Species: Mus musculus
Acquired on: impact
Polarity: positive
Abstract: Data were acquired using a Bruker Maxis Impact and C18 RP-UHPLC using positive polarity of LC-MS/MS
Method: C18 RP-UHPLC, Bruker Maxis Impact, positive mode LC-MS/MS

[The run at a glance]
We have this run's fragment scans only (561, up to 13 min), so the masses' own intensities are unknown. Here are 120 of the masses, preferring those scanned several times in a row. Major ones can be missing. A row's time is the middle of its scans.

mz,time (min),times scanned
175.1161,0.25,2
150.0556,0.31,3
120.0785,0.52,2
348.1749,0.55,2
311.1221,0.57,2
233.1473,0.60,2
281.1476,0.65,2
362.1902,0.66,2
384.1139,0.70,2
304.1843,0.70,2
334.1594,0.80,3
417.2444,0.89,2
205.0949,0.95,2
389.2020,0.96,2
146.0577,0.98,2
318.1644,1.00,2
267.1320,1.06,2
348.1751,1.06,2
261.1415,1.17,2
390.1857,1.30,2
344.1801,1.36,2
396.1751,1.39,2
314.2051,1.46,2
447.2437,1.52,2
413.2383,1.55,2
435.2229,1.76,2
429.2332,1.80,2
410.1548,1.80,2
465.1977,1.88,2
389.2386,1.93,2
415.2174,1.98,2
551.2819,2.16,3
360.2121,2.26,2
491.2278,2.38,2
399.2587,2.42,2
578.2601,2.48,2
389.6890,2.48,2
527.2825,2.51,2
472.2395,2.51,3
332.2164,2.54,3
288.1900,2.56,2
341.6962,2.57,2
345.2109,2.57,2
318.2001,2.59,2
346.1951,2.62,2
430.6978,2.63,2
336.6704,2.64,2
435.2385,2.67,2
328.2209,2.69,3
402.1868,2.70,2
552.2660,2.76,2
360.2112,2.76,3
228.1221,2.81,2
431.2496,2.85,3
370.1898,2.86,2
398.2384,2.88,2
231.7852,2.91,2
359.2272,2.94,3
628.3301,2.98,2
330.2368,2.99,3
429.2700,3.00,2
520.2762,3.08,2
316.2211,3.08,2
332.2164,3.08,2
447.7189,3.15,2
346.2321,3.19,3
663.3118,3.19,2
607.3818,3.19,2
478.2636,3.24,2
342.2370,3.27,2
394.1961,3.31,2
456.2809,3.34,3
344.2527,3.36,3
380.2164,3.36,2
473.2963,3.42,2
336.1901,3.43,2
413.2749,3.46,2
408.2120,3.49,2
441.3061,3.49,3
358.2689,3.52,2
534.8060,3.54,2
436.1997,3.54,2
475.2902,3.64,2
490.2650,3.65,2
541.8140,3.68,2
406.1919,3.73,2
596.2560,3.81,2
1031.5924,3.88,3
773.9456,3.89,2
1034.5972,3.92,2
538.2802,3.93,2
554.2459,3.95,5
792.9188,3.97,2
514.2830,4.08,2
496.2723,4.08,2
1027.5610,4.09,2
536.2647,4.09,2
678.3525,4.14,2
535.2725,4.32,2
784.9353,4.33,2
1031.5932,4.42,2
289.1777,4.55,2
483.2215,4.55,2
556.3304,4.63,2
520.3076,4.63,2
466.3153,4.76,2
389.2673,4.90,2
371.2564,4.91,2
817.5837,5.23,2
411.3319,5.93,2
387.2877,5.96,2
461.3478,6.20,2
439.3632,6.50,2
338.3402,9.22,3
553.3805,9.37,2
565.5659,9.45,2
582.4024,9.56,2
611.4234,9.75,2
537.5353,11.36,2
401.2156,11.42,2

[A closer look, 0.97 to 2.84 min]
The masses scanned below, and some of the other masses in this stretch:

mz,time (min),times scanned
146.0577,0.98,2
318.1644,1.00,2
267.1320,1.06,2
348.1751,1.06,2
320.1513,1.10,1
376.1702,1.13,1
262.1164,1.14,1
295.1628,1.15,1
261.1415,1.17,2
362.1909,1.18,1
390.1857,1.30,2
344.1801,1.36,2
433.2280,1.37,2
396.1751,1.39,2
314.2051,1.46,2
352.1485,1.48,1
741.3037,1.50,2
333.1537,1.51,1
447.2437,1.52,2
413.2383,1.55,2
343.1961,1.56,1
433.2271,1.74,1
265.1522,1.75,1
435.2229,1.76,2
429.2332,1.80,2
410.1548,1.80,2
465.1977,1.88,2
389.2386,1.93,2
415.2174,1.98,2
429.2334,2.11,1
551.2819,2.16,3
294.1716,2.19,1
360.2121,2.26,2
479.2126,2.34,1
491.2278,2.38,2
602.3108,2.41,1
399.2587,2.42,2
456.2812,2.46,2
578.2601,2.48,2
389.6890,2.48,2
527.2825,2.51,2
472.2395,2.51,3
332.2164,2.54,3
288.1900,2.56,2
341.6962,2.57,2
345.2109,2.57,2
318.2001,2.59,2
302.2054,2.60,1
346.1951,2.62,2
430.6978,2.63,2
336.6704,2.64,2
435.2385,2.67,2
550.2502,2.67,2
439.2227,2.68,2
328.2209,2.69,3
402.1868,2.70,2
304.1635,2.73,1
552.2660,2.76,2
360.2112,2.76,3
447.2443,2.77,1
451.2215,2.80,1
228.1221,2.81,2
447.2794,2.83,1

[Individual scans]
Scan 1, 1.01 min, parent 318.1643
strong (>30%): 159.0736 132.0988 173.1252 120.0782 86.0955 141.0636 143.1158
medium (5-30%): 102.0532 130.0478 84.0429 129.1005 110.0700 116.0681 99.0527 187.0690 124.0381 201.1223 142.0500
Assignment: Likely formula C13H23N3O6 ([M+H]+, ion C13H24N3O6+).
Peak formulas, by exact mass:
  201.1223 = C9H17N2O3+ loss of C4H7NO3
  187.0690 = C7H11N2O4+ loss of C6H13NO2
  173.1252 = C8H17N2O2+ loss of C5H7NO4
  159.0736 = C6H11N2O3+ loss of C7H13NO3
  143.1158 = C7H15N2O+ loss of C6H9NO5
  141.0636 = C6H9N2O2+ loss of C7H15NO4
  130.0478 = C5H8NO3+ loss of C8H16N2O3
  129.1005 = C6H13N2O+ loss of C7H11NO5
  124.0381 = C6H6NO2+ loss of C7H18N2O4
  120.0782 = C8H10N+ loss of C5H14N2O6
  116.0681 = C5H10NO2+
  110.0700 = C5H8N3+
  102.0532 = C4H8NO2+
  86.0955 = C5H12N+
  84.0429 = C4H6NO+

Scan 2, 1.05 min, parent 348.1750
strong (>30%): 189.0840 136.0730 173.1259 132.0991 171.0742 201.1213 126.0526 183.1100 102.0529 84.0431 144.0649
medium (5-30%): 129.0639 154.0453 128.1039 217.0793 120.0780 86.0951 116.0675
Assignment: Likely formula C14H25N3O7 ([M+H]+, ion C14H26N3O7+).
Structure candidates for C14H25N3O7 [M+H]+, most likely first:
  Thr-Asp-Ile, CCC(C)C(NC(=O)C(CC(=O)O)NC(=O)C(N)C(C)O)C(=O)O 0.10
  Thr-Asp-Leu, CC(C)CC(NC(=O)C(CC(=O)O)NC(=O)C(N)C(C)O)C(=O)O 0.03
  other 0.87
Peak formulas, by exact mass:
  217.0793 = C8H13N2O5+ loss of C6H13NO2
  201.1213 = C9H17N2O3+ loss of C5H9NO4
  189.0840 = C7H13N2O4+ loss of C7H13NO3
  183.1100 = C9H15N2O2+ loss of C5H11NO5
  173.1259 = C8H17N2O2+ loss of C6H9NO5
  171.0742 = C7H11N2O3+ loss of C7H15NO4
  144.0649 = C6H10NO3+
  136.0730 = C8H10NO+
  132.0991 = C6H14NO2+
  129.0639 = C5H9N2O2+
  126.0526 = C6H8NO2+
  102.0529 = C4H8NO2+
  86.0951 = C5H12N+
  84.0431 = C4H6NO+

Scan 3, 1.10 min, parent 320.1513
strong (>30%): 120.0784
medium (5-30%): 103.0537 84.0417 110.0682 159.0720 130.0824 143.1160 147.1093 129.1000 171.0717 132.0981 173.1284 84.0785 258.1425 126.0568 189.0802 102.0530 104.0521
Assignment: Fragments with one fitting formula: 103.0537 C8H7+, 102.0530 C4H8NO2+.

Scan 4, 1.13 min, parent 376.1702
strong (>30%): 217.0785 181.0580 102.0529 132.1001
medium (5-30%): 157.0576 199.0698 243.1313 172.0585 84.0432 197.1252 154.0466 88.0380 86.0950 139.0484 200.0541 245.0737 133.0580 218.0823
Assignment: Likely formula C15H25N3O8 ([M+H]+, ion C15H26N3O8+). Likely class: Polypeptides.
Structure candidates for C15H25N3O8 [M+H]+, most likely first:
  Asp-Glu-Leu, CC(C)CC(NC(=O)C(CCC(=O)O)NC(=O)C(N)CC(=O)O)C(=O)O 0.10
  Asp-Glu-Ile, CCC(C)C(NC(=O)C(CCC(=O)O)NC(=O)C(N)CC(=O)O)C(=O)O 0.07
  Glu-Asp-Ile, CCC(C)C(NC(=O)C(CC(=O)O)NC(=O)C(N)CCC(=O)O)C(=O)O 0.04
  other 0.79
Peak formulas, by exact mass:
  245.0737 = C9H13N2O6+ loss of C6H13NO2
  243.1313 = C11H19N2O4+ loss of C4H7NO4
  217.0785 = C8H13N2O5+ loss of C7H13NO3
  200.0541 = C8H10NO5+ loss of C7H16N2O3
  199.0698 = C8H11N2O4+ loss of C7H15NO4
  197.1252 = C10H17N2O2+ loss of C5H9NO6
  181.0580 = C8H9N2O3+ loss of C7H17NO5
  172.0585 = C7H10NO4+
  139.0484 = C6H7N2O2+
  133.0580 = C4H9N2O3+
  132.1001 = C6H14NO2+
  102.0529 = C4H8NO2+
  88.0380 = C3H6NO2+
  86.0950 = C5H12N+
  84.0432 = C4H6NO+

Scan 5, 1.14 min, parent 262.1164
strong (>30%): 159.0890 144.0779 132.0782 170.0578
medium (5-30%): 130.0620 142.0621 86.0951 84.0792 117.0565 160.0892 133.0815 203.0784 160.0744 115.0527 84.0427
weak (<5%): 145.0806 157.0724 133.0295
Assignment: [M+H]+ of C13H15N3O3; probably Trp-gly, NC(Cc1c[nH]c2ccccc12)C(=O)NCC(=O)O or a near isomer. Likely class: Carboxylic acids and derivatives.
Peak formulas, by exact mass:
  203.0784 = C11H11N2O2+ loss of C2H5NO
  170.0578 = C11H8NO+ loss of C2H8N2O2
  160.0744 = C10H10NO+ loss of C3H6N2O2
  159.0890 = C10H11N2+ loss of C3H5NO3
  144.0779 = C10H10N+ loss of C3H6N2O3
  132.0782 = C9H10N+ loss of C4H6N2O3
  115.0527 = C9H7+ loss of C4H9N3O3
  86.0951 = C5H12N+ loss of C8H4N2O3
  84.0792 = C5H10N+ loss of C8H6N2O3
  84.0427 = C4H6NO+ loss of C9H10N2O2

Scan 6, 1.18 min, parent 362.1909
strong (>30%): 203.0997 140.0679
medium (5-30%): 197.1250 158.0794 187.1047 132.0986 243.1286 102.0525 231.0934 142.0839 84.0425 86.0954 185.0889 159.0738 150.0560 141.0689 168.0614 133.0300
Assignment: Likely formula C15H27N3O7 ([M+H]+, ion C15H28N3O7+).
Structure candidates for C15H27N3O7 [M+H]+, most likely first:
  Thr-Glu-Leu, CC(C)CC(NC(=O)C(CCC(=O)O)NC(=O)C(N)C(C)O)C(=O)O 0.16
  Thr-Glu-Ile, CCC(C)C(NC(=O)C(CCC(=O)O)NC(=O)C(N)C(C)O)C(=O)O 0.14
  other 0.70
Peak formulas, by exact mass:
  231.0934 = C9H15N2O5+ loss of C6H13NO2
  203.0997 = C8H15N2O4+ loss of C7H13NO3
  197.1250 = C10H17N2O2+ loss of C5H11NO5
  187.1047 = C8H15N2O3+ loss of C7H13NO4
  185.0889 = C8H13N2O3+ loss of C7H15NO4
  159.0738 = C6H11N2O3+
  158.0794 = C7H12NO3+
  142.0839 = C7H12NO2+
  140.0679 = C7H10NO2+
  102.0525 = C4H8NO2+
  86.0954 = C5H12N+
  84.0425 = C4H6NO+

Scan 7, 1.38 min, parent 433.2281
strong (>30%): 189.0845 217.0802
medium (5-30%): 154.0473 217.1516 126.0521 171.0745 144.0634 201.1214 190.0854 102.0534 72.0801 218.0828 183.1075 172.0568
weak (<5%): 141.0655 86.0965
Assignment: Likely formula C18H32N4O8 ([M+H]+, ion C18H33N4O8+).
Structure candidates for C18H32N4O8 [M+H]+, most likely first:
  CC(C)C(NC(=O)C(NC(=O)C(CCC(=O)O)NC(=O)C(N)CO)C(C)C)C(=O)O (in silico) 0.18
  other 0.82
Peak formulas, by exact mass:
  217.1516 = C10H21N2O3+
  217.0802 = C8H13N2O5+
  201.1214 = C9H17N2O3+
  189.0845 = C7H13N2O4+
  183.1075 = C4H15N4O4+
  171.0745 = C7H11N2O3+
  154.0473 = C7H8NO3+
  144.0634 = C6H10NO3+
  102.0534 = C4H8NO2+
  86.0965 = C5H12N+
  72.0801 = C4H10N+

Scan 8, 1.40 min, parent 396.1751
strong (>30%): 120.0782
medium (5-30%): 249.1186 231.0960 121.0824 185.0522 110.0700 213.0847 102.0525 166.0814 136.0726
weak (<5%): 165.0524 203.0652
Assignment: Likely formula C18H25N3O7 ([M+H]+, ion C18H26N3O7+).
Structure candidates for C18H25N3O7 [M+H]+, most likely first:
  Phe-Glu-Thr, CC(O)C(NC(=O)C(CCC(=O)O)NC(=O)C(N)Cc1ccccc1)C(=O)O 0.06
  Glu-Phe-Thr, CC(O)C(NC(=O)C(Cc1ccccc1)NC(=O)C(N)CCC(=O)O)C(=O)O 0.05
  other 0.89
Peak formulas, by exact mass:
  231.0960 = C9H15N2O5+ loss of C9H11NO2
  213.0847 = C9H13N2O4+ loss of C9H13NO3
  203.0652 = C7H11N2O5+ loss of C11H15NO2
  185.0522 = C7H9N2O4+
  165.0524 = C9H9O3+
  120.0782 = C8H10N+
  110.0700 = C5H8N3+
  102.0525 = C4H8NO2+

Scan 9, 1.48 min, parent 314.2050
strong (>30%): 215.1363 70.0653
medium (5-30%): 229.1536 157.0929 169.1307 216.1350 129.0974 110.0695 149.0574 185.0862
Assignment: Likely formula C15H27N3O4 ([M+H]+, ion C15H28N3O4+).
Structure candidates for C15H27N3O4 [M+H]+, most likely first:
  Val-Pro-Val, CC(C)C(N)C(=O)N1CCCC1C(=O)NC(C(=O)O)C(C)C 0.22
  Pro-Val-Val, CC(C)C(NC(=O)C(NC(=O)C1CCCN1)C(C)C)C(=O)O 0.06
  other 0.72
Peak formulas, by exact mass:
  229.1536 = C11H21N2O3+ loss of C4H7NO
  216.1350 = C14H18NO+
  215.1363 = C10H19N2O3+ loss of C5H9NO
  169.1307 = C9H17N2O+ loss of C6H11NO3
  149.0574 = C9H9O2+
  110.0695 = C5H8N3+
  70.0653 = C4H8N+

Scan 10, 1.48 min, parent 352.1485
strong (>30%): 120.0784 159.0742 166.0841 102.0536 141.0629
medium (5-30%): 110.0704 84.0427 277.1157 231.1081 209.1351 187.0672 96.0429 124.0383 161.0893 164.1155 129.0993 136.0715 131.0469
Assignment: Likely formula C16H21N3O6 ([M+H]+, ion C16H22N3O6+).
Structure candidates for C16H21N3O6 [M+H]+, most likely first:
  Gly-Glu-Phe, NCC(=O)NC(CCC(=O)O)C(=O)NC(Cc1ccccc1)C(=O)O 0.10
  Glu-Gly-Phe, NC(CCC(=O)O)C(=O)NCC(=O)NC(Cc1ccccc1)C(=O)O 0.04
  other 0.86
Peak formulas, by exact mass:
  277.1157 = C14H17N2O4+ loss of C2H5NO2
  166.0841 = C9H12NO2+ loss of C7H10N2O4
  164.1155 = C9H14N3+ loss of C7H8O6
  161.0893 = C6H13N2O3+ loss of C10H9NO3
  159.0742 = C6H11N2O3+ loss of C10H11NO3
  141.0629 = C6H9N2O2+
  131.0469 = C9H7O+
  124.0383 = C6H6NO2+
  120.0784 = C8H10N+
  110.0704 = C5H8N3+
  102.0536 = C4H8NO2+
  96.0429 = C5H6NO+
  84.0427 = C4H6NO+

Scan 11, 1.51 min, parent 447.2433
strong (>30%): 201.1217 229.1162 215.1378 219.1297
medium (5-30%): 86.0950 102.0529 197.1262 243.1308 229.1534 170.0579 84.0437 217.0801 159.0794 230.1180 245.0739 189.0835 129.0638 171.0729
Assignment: Likely formula C19H34N4O8 ([M+H]+, ion C19H35N4O8+). Likely class: Polypeptides.
Structure candidates for C19H34N4O8 [M+H]+, most likely first:
  CC(C)CC(NC(=O)C(CCC(=O)O)NC(=O)C(N)C(C)C)C(=O)NC(CO)C(=O)O (in silico) 0.12
  CCC(C)C(NC(=O)C(CCC(=O)O)NC(=O)C(N)C(C)C)C(=O)NC(CO)C(=O)O (in silico) 0.05
  other 0.83
Peak formulas, by exact mass:
  245.0739 = C9H13N2O6+
  243.1308 = C11H19N2O4+
  229.1534 = C11H21N2O3+
  229.1162 = C10H17N2O4+
  219.1297 = C9H19N2O4+
  217.0801 = C8H13N2O5+
  215.1378 = C10H19N2O3+
  201.1217 = C9H17N2O3+
  197.1262 = C10H17N2O2+
  189.0835 = C7H13N2O4+
  170.0579 = C11H8NO+
  159.0794 = C11H11O+
  129.0638 = C5H9N2O2+
  102.0529 = C4H8NO2+
  86.0950 = C5H12N+
  84.0437 = C4H6NO+

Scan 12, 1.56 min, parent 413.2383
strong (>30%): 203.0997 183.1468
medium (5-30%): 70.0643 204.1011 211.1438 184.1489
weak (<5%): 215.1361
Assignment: Likely formula C19H32N4O6 ([M+H]+, ion C19H33N4O6+). Likely class: Polypeptides.
Structure candidates for C19H32N4O6 [M+H]+, most likely first:
  CCC(C)C(NC(=O)C1CCCN1)C(=O)N1CCCC1C(=O)NC(CO)C(=O)O (in silico) 0.11
  CC(C)CC(NC(=O)C1CCCN1)C(=O)N1CCCC1C(=O)NC(CO)C(=O)O (in silico) 0.04
  other 0.85
Peak formulas, by exact mass:
  215.1361 = C10H19N2O3+ loss of C9H14N2O3
  203.0997 = C8H15N2O4+
  183.1468 = C10H19N2O+
  70.0643 = C4H8N+

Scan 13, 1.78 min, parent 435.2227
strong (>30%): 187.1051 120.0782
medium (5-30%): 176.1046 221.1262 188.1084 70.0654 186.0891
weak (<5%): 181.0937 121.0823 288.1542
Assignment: Likely formula C21H30N4O6 ([M+H]+, ion C21H31N4O6+). Likely class: Polypeptides.
Structure candidates for C21H30N4O6 [M+H]+, most likely first:
  CC(NC(=O)C1CCCN1C(=O)C(NC(=O)C(N)Cc1ccccc1)C(C)O)C(=O)O (in silico) 0.21
  other 0.79
Peak formulas, by exact mass:
  221.1262 = C12H17N2O2+
  187.1051 = C8H15N2O3+
  186.0891 = C12H12NO+
  181.0937 = C9H13N2O2+
  176.1046 = C11H14NO+
  120.0782 = C8H10N+
  70.0654 = C4H8N+

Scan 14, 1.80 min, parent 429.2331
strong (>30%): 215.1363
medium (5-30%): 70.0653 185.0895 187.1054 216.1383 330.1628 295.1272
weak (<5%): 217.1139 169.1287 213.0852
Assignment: Likely formula C19H32N4O7 ([M+H]+, ion C19H33N4O7+). Likely class: Polypeptides.
Structure candidates for C19H32N4O7 [M+H]+, most likely first:
  CC(C)C(N)C(=O)NC(CC(=O)O)C(=O)N1CCCC1C(=O)NC(C(=O)O)C(C)C (in silico) 0.16
  other 0.84
Peak formulas, by exact mass:
  330.1628 = C14H24N3O6+ loss of C5H9NO
  295.1272 = C14H19N2O5+ loss of C5H14N2O2
  215.1363 = C10H19N2O3+
  213.0852 = C9H13N2O4+
  187.1054 = C8H15N2O3+
  185.0895 = C8H13N2O3+
  70.0653 = C4H8N+

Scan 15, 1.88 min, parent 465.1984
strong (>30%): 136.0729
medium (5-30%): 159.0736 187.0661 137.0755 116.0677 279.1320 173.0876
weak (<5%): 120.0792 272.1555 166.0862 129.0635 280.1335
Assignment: Likely formula C21H28N4O8 ([M+H]+, ion C21H29N4O8+).
Peak formulas, by exact mass:
  279.1320 = C14H19N2O4+ loss of C7H10N2O4
  272.1555 = C12H22N3O4+ loss of C9H7NO4
  159.0736 = C6H11N2O3+
  129.0635 = C5H9N2O2+
  120.0792 = C8H10N+

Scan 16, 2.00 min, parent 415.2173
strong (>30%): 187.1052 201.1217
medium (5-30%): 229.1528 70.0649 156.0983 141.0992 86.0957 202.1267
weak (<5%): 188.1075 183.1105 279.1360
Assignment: Likely formula C18H30N4O7 ([M+H]+, ion C18H31N4O7+). Likely class: Polypeptides.
Structure candidates for C18H30N4O7 [M+H]+, most likely first:
  CCC(C)C(NC(=O)C(N)CC(=O)O)C(=O)N1CCCC1C(=O)NC(C)C(=O)O (in silico) 0.08
  CC(C)CC(NC(=O)C(N)CC(=O)O)C(=O)N1CCCC1C(=O)NC(C)C(=O)O (in silico) 0.04
  other 0.88
Peak formulas, by exact mass:
  229.1528 = C11H21N2O3+ loss of C7H10N2O4
  201.1217 = C9H17N2O3+
  187.1052 = C8H15N2O3+
  183.1105 = C9H15N2O2+
  86.0957 = C5H12N+
  70.0649 = C4H8N+

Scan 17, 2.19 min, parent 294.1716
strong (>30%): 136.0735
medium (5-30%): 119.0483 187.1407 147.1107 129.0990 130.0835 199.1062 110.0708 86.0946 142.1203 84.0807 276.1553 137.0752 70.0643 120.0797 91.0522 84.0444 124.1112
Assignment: Fragments with one fitting formula: 124.1112 C8H14N+, 120.0797 C8H10N+, 86.0946 C5H12N+, 84.0807 C5H10N+, 84.0444 C4H6NO+, 70.0643 C4H8N+. Tentative formulas, best first: C13H28NO4S+ 0.18.

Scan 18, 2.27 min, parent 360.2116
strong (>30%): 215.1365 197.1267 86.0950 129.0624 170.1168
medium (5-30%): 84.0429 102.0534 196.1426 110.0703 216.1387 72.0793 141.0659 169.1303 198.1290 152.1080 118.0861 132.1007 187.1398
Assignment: Likely formula C16H29N3O6 ([M+H]+, ion C16H30N3O6+).
Structure candidates for C16H29N3O6 [M+H]+, most likely first:
  Glu-Ile-Val, CCC(C)C(NC(=O)C(N)CCC(=O)O)C(=O)NC(C(=O)O)C(C)C 0.12
  Glu-Leu-Val, CC(C)CC(NC(=O)C(N)CCC(=O)O)C(=O)NC(C(=O)O)C(C)C 0.08
  other 0.80
Peak formulas, by exact mass:
  215.1365 = C10H19N2O3+ loss of C6H11NO3
  197.1267 = C10H17N2O2+ loss of C6H13NO4
  196.1426 = C10H18N3O+ loss of C6H12O5
  170.1168 = C9H16NO2+ loss of C7H14N2O4
  169.1303 = C9H17N2O+ loss of C7H13NO5
  132.1007 = C6H14NO2+
  118.0861 = C5H12NO2+
  110.0703 = C5H8N3+
  102.0534 = C4H8NO2+
  86.0950 = C5H12N+
  84.0429 = C4H6NO+
  72.0793 = C4H10N+

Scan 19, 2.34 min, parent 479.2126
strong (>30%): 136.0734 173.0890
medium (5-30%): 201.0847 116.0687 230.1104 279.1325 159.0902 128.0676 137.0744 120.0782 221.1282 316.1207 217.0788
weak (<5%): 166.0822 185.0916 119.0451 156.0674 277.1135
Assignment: Likely formula C22H30N4O8 ([M+H]+, ion C22H31N4O8+).
Peak formulas, by exact mass:
  277.1135 = C14H17N2O4+
  230.1104 = C9H16N3O4+
  221.1282 = C17H17+
  217.0788 = C8H13N2O5+
  201.0847 = C8H13N2O4+
  173.0890 = C7H13N2O3+
  159.0902 = C10H11N2+
  136.0734 = C8H10NO+
  120.0782 = C8H10N+
  116.0687 = C5H10NO2+

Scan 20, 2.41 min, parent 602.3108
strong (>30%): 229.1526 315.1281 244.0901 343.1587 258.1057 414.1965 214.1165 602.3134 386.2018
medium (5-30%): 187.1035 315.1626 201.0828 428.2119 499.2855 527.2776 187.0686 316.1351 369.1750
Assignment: Likely formula C25H43N7O10 ([M+H]+, ion C25H44N7O10+). Likely class: Polypeptides.
Peak formulas, by exact mass:
  602.3134 = precursor
  527.2776 = C23H39N6O8+ loss of C2H5NO2
  499.2855 = C22H39N6O7+ loss of C3H5NO3
  386.2018 = C16H28N5O6+
  369.1750 = C16H25N4O6+
  229.1526 = C11H21N2O3+
  214.1165 = C9H16N3O3+
  187.0686 = C7H11N2O4+

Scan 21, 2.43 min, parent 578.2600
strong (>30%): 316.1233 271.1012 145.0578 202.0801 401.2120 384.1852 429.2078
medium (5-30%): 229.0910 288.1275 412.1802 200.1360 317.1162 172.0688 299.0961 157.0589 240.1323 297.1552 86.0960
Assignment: Likely formula C22H39N7O9S ([M+H]+, ion C22H40N7O9S+). Likely class: Polypeptides.
Peak formulas, by exact mass:
  240.1323 = C11H18N3O3+
  229.0910 = C8H13N4O4+
  200.1360 = C9H18N3O2+
  172.0688 = C6H10N3O3+
  157.0589 = C6H9N2O3+
  86.0960 = C5H12N+

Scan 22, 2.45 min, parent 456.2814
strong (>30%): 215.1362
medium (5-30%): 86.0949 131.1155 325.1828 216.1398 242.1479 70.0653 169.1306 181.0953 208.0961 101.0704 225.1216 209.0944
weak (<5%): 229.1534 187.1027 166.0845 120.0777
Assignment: Likely formula C21H37N5O6 ([M+H]+, ion C21H38N5O6+). Likely class: Polypeptides.
Structure candidates for C21H37N5O6 [M+H]+, most likely first:
  CC(C)CC(N)C(=O)NC(CCC(N)=O)C(=O)N1CCCC1C(=O)NC(C(=O)O)C(C)C (in silico) 0.05
  CCC(C)C(N)C(=O)NC(CCC(N)=O)C(=O)N1CCCC1C(=O)NC(C(=O)O)C(C)C (in silico) 0.05
  other 0.90
Peak formulas, by exact mass:
  325.1828 = C15H25N4O4+ loss of C6H13NO2
  242.1479 = C11H20N3O3+
  229.1534 = C11H21N2O3+
  225.1216 = C11H17N2O3+
  215.1362 = C10H19N2O3+
  209.0944 = C15H13O+
  181.0953 = C9H13N2O2+
  169.1306 = C9H17N2O+
  166.0845 = C9H12NO2+
  131.1155 = C6H15N2O+
  101.0704 = C4H9N2O+
  86.0949 = C5H12N+
  70.0653 = C4H8N+

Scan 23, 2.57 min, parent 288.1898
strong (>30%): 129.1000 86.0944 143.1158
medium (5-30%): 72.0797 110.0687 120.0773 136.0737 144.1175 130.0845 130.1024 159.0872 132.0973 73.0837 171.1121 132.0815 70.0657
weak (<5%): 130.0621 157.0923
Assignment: Likely formula C13H25N3O4 ([M+H]+, ion C13H26N3O4+).
Structure candidates for C13H25N3O4 [M+H]+, most likely first:
  Gly-Ile-Val, CCC(C)C(NC(=O)CN)C(=O)NC(C(=O)O)C(C)C 0.07
  Gly-Val-Ile, CCC(C)C(NC(=O)C(NC(=O)CN)C(C)C)C(=O)O 0.06
  other 0.87
Peak formulas, by exact mass:
  171.1121 = C8H15N2O2+ loss of C5H11NO2
  143.1158 = C7H15N2O+ loss of C6H11NO3
  136.0737 = C8H10NO+
  130.0845 = C6H12NO2+ loss of C7H14N2O2
  129.1000 = C6H13N2O+ loss of C7H13NO3
  110.0687 = C5H8N3+ loss of C8H18O4
  86.0944 = C5H12N+
  72.0797 = C4H10N+

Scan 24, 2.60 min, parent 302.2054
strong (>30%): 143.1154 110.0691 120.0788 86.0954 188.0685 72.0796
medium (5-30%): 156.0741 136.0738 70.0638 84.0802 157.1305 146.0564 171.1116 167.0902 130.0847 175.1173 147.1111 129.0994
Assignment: Likely formula C14H27N3O4 ([M+H]+, ion C14H28N3O4+).
Structure candidates for C14H27N3O4 [M+H]+, most likely first:
  Ala-Val-Leu, CC(C)CC(NC(=O)C(NC(=O)C(C)N)C(C)C)C(=O)O 0.18
  Ala-Val-Ile, CCC(C)C(NC(=O)C(NC(=O)C(C)N)C(C)C)C(=O)O 0.11
  other 0.71
Peak formulas, by exact mass:
  171.1116 = C8H15N2O2+ loss of C6H13NO2
  157.1305 = C8H17N2O+ loss of C6H11NO3
  156.0741 = C6H10N3O2+ loss of C8H18O2
  147.1111 = C6H15N2O2+ loss of C8H13NO2
  143.1154 = C7H15N2O+ loss of C7H13NO3
  136.0738 = C8H10NO+
  130.0847 = C6H12NO2+ loss of C8H16N2O2
  120.0788 = C8H10N+
  110.0691 = C5H8N3+ loss of C9H20O4
  86.0954 = C5H12N+
  84.0802 = C5H10N+
  72.0796 = C4H10N+
  70.0638 = C4H8N+

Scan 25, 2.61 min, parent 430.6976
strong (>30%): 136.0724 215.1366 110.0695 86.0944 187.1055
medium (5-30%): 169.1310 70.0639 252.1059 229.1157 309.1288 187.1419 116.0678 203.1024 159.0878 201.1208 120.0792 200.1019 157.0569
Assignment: Fragments with one fitting formula: 120.0792 C8H10N+, 86.0944 C5H12N+, 70.0639 C4H8N+.

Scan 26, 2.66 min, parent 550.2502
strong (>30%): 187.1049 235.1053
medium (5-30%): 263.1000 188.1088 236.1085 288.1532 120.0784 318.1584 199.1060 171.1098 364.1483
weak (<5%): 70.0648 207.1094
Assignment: Likely formula C25H35N5O9 ([M+H]+, ion C25H36N5O9+). Likely class: Polypeptides.
Structure candidates for C25H35N5O9 [M+H]+, most likely first:
  CC(NC(=O)C1CCCN1C(=O)C(NC(=O)C(Cc1ccccc1)NC(=O)C(N)CC(=O)O)C(C)O)C(=O)O (in silico) 0.21
  other 0.79
Peak formulas, by exact mass:
  318.1584 = C8H24N5O8+
  288.1532 = C12H22N3O5+
  263.1000 = C13H15N2O4+
  235.1053 = C12H15N2O3+
  207.1094 = C11H15N2O2+
  199.1060 = C9H15N2O3+
  187.1049 = C8H15N2O3+
  120.0784 = C8H10N+
  70.0648 = C4H8N+

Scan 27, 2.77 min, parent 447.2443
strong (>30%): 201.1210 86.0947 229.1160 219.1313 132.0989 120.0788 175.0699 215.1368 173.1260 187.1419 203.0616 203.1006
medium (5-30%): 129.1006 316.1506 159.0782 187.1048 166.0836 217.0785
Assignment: Likely formula C19H34N4O8 ([M+H]+, ion C19H35N4O8+). Likely class: Polypeptides.
Peak formulas, by exact mass:
  316.1506 = C18H22NO4+
  229.1160 = C10H17N2O4+
  219.1313 = C9H19N2O4+
  217.0785 = C8H13N2O5+
  215.1368 = C10H19N2O3+
  203.1006 = C8H15N2O4+
  201.1210 = C9H17N2O3+
  187.1419 = C9H19N2O2+
  187.1048 = C8H15N2O3+
  175.0699 = C6H11N2O4+
  173.1260 = C8H17N2O2+
  166.0836 = C9H12NO2+
  159.0782 = C11H11O+
  129.1006 = C6H13N2O+
  120.0788 = C8H10N+
  86.0947 = C5H12N+

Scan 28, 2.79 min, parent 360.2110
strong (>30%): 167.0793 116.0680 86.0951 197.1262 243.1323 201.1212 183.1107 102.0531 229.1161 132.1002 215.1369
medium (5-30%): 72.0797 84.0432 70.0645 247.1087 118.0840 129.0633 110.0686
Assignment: Likely formula C16H29N3O6 ([M+H]+, ion C16H30N3O6+).
Peak formulas, by exact mass:
  243.1323 = C11H19N2O4+ loss of C5H11NO2
  229.1161 = C10H17N2O4+ loss of C6H13NO2
  215.1369 = C10H19N2O3+ loss of C6H11NO3
  201.1212 = C9H17N2O3+ loss of C7H13NO3
  197.1262 = C10H17N2O2+ loss of C6H13NO4
  183.1107 = C9H15N2O2+ loss of C7H15NO4
  167.0793 = C8H11N2O2+ loss of C8H19NO4
  132.1002 = C6H14NO2+
  129.0633 = C5H9N2O2+
  118.0840 = C5H12NO2+
  116.0680 = C5H10NO2+
  102.0531 = C4H8NO2+
  86.0951 = C5H12N+
  84.0432 = C4H6NO+
  72.0797 = C4H10N+
  70.0645 = C4H8N+

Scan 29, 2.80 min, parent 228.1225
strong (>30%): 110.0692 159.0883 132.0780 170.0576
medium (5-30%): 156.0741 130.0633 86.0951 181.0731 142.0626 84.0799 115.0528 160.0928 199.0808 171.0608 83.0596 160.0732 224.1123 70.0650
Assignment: Fragments with one fitting formula: 86.0951 C5H12N+, 84.0799 C5H10N+, 83.0596 C4H7N2+, 70.0650 C4H8N+.

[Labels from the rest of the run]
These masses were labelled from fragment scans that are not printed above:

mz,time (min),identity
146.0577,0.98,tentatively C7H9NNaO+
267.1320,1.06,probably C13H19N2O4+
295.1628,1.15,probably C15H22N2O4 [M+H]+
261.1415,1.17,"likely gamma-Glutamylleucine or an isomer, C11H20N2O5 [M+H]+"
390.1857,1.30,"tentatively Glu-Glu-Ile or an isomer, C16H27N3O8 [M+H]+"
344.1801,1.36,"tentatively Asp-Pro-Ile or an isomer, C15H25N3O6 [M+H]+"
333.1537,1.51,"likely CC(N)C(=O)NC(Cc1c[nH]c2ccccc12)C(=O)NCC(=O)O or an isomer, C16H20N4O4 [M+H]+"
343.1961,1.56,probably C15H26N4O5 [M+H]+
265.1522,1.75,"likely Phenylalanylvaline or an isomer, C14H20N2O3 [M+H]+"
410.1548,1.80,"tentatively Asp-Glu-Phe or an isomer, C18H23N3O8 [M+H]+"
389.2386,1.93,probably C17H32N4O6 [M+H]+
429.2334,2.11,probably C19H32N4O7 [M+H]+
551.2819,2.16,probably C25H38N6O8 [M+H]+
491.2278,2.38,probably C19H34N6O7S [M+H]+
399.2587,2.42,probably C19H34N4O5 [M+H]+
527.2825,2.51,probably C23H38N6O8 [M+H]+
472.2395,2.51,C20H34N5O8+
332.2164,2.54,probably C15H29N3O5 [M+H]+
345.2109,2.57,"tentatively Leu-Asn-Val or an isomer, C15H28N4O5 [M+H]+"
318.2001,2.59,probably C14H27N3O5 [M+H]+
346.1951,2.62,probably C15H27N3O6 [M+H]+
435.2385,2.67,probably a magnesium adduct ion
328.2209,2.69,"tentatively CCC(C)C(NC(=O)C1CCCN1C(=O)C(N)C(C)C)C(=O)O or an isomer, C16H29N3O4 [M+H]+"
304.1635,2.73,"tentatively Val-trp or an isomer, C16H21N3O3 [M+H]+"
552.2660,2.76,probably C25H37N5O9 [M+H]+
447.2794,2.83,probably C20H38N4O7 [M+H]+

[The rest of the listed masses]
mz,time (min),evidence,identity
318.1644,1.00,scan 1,probably C13H23N3O6 [M+H]+
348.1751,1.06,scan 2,probably C14H25N3O7 [M+H]+
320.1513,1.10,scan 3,unknown
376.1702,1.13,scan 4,probably C15H25N3O8 [M+H]+
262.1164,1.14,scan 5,"likely Trp-gly or an isomer, C13H15N3O3 [M+H]+"
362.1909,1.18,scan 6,probably C15H27N3O7 [M+H]+
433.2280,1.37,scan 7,probably C18H32N4O8 [M+H]+
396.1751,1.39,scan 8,probably C18H25N3O7 [M+H]+
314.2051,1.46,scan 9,probably C15H27N3O4 [M+H]+
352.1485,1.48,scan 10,probably C16H21N3O6 [M+H]+
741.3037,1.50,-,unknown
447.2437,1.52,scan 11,probably C19H34N4O8 [M+H]+
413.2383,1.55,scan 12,probably C19H32N4O6 [M+H]+
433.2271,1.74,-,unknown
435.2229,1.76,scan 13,probably C21H30N4O6 [M+H]+
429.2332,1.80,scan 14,probably C19H32N4O7 [M+H]+
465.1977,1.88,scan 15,probably C21H28N4O8 [M+H]+
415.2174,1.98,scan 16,probably C18H30N4O7 [M+H]+
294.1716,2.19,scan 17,unknown
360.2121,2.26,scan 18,probably C16H29N3O6 [M+H]+
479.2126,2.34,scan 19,probably C22H30N4O8 [M+H]+
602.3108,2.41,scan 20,probably C25H43N7O10 [M+H]+
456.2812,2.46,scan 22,probably C21H37N5O6 [M+H]+
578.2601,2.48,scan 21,probably C22H39N7O9S [M+H]+
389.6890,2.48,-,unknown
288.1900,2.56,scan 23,probably C13H25N3O4 [M+H]+
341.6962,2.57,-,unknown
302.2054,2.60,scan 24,probably C14H27N3O4 [M+H]+
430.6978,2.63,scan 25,unknown
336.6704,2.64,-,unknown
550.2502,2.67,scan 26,probably C25H35N5O9 [M+H]+
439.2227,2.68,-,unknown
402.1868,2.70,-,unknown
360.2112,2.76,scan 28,probably C16H29N3O6 [M+H]+
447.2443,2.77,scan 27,probably C19H34N4O8 [M+H]+
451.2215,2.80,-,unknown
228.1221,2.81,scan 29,unknown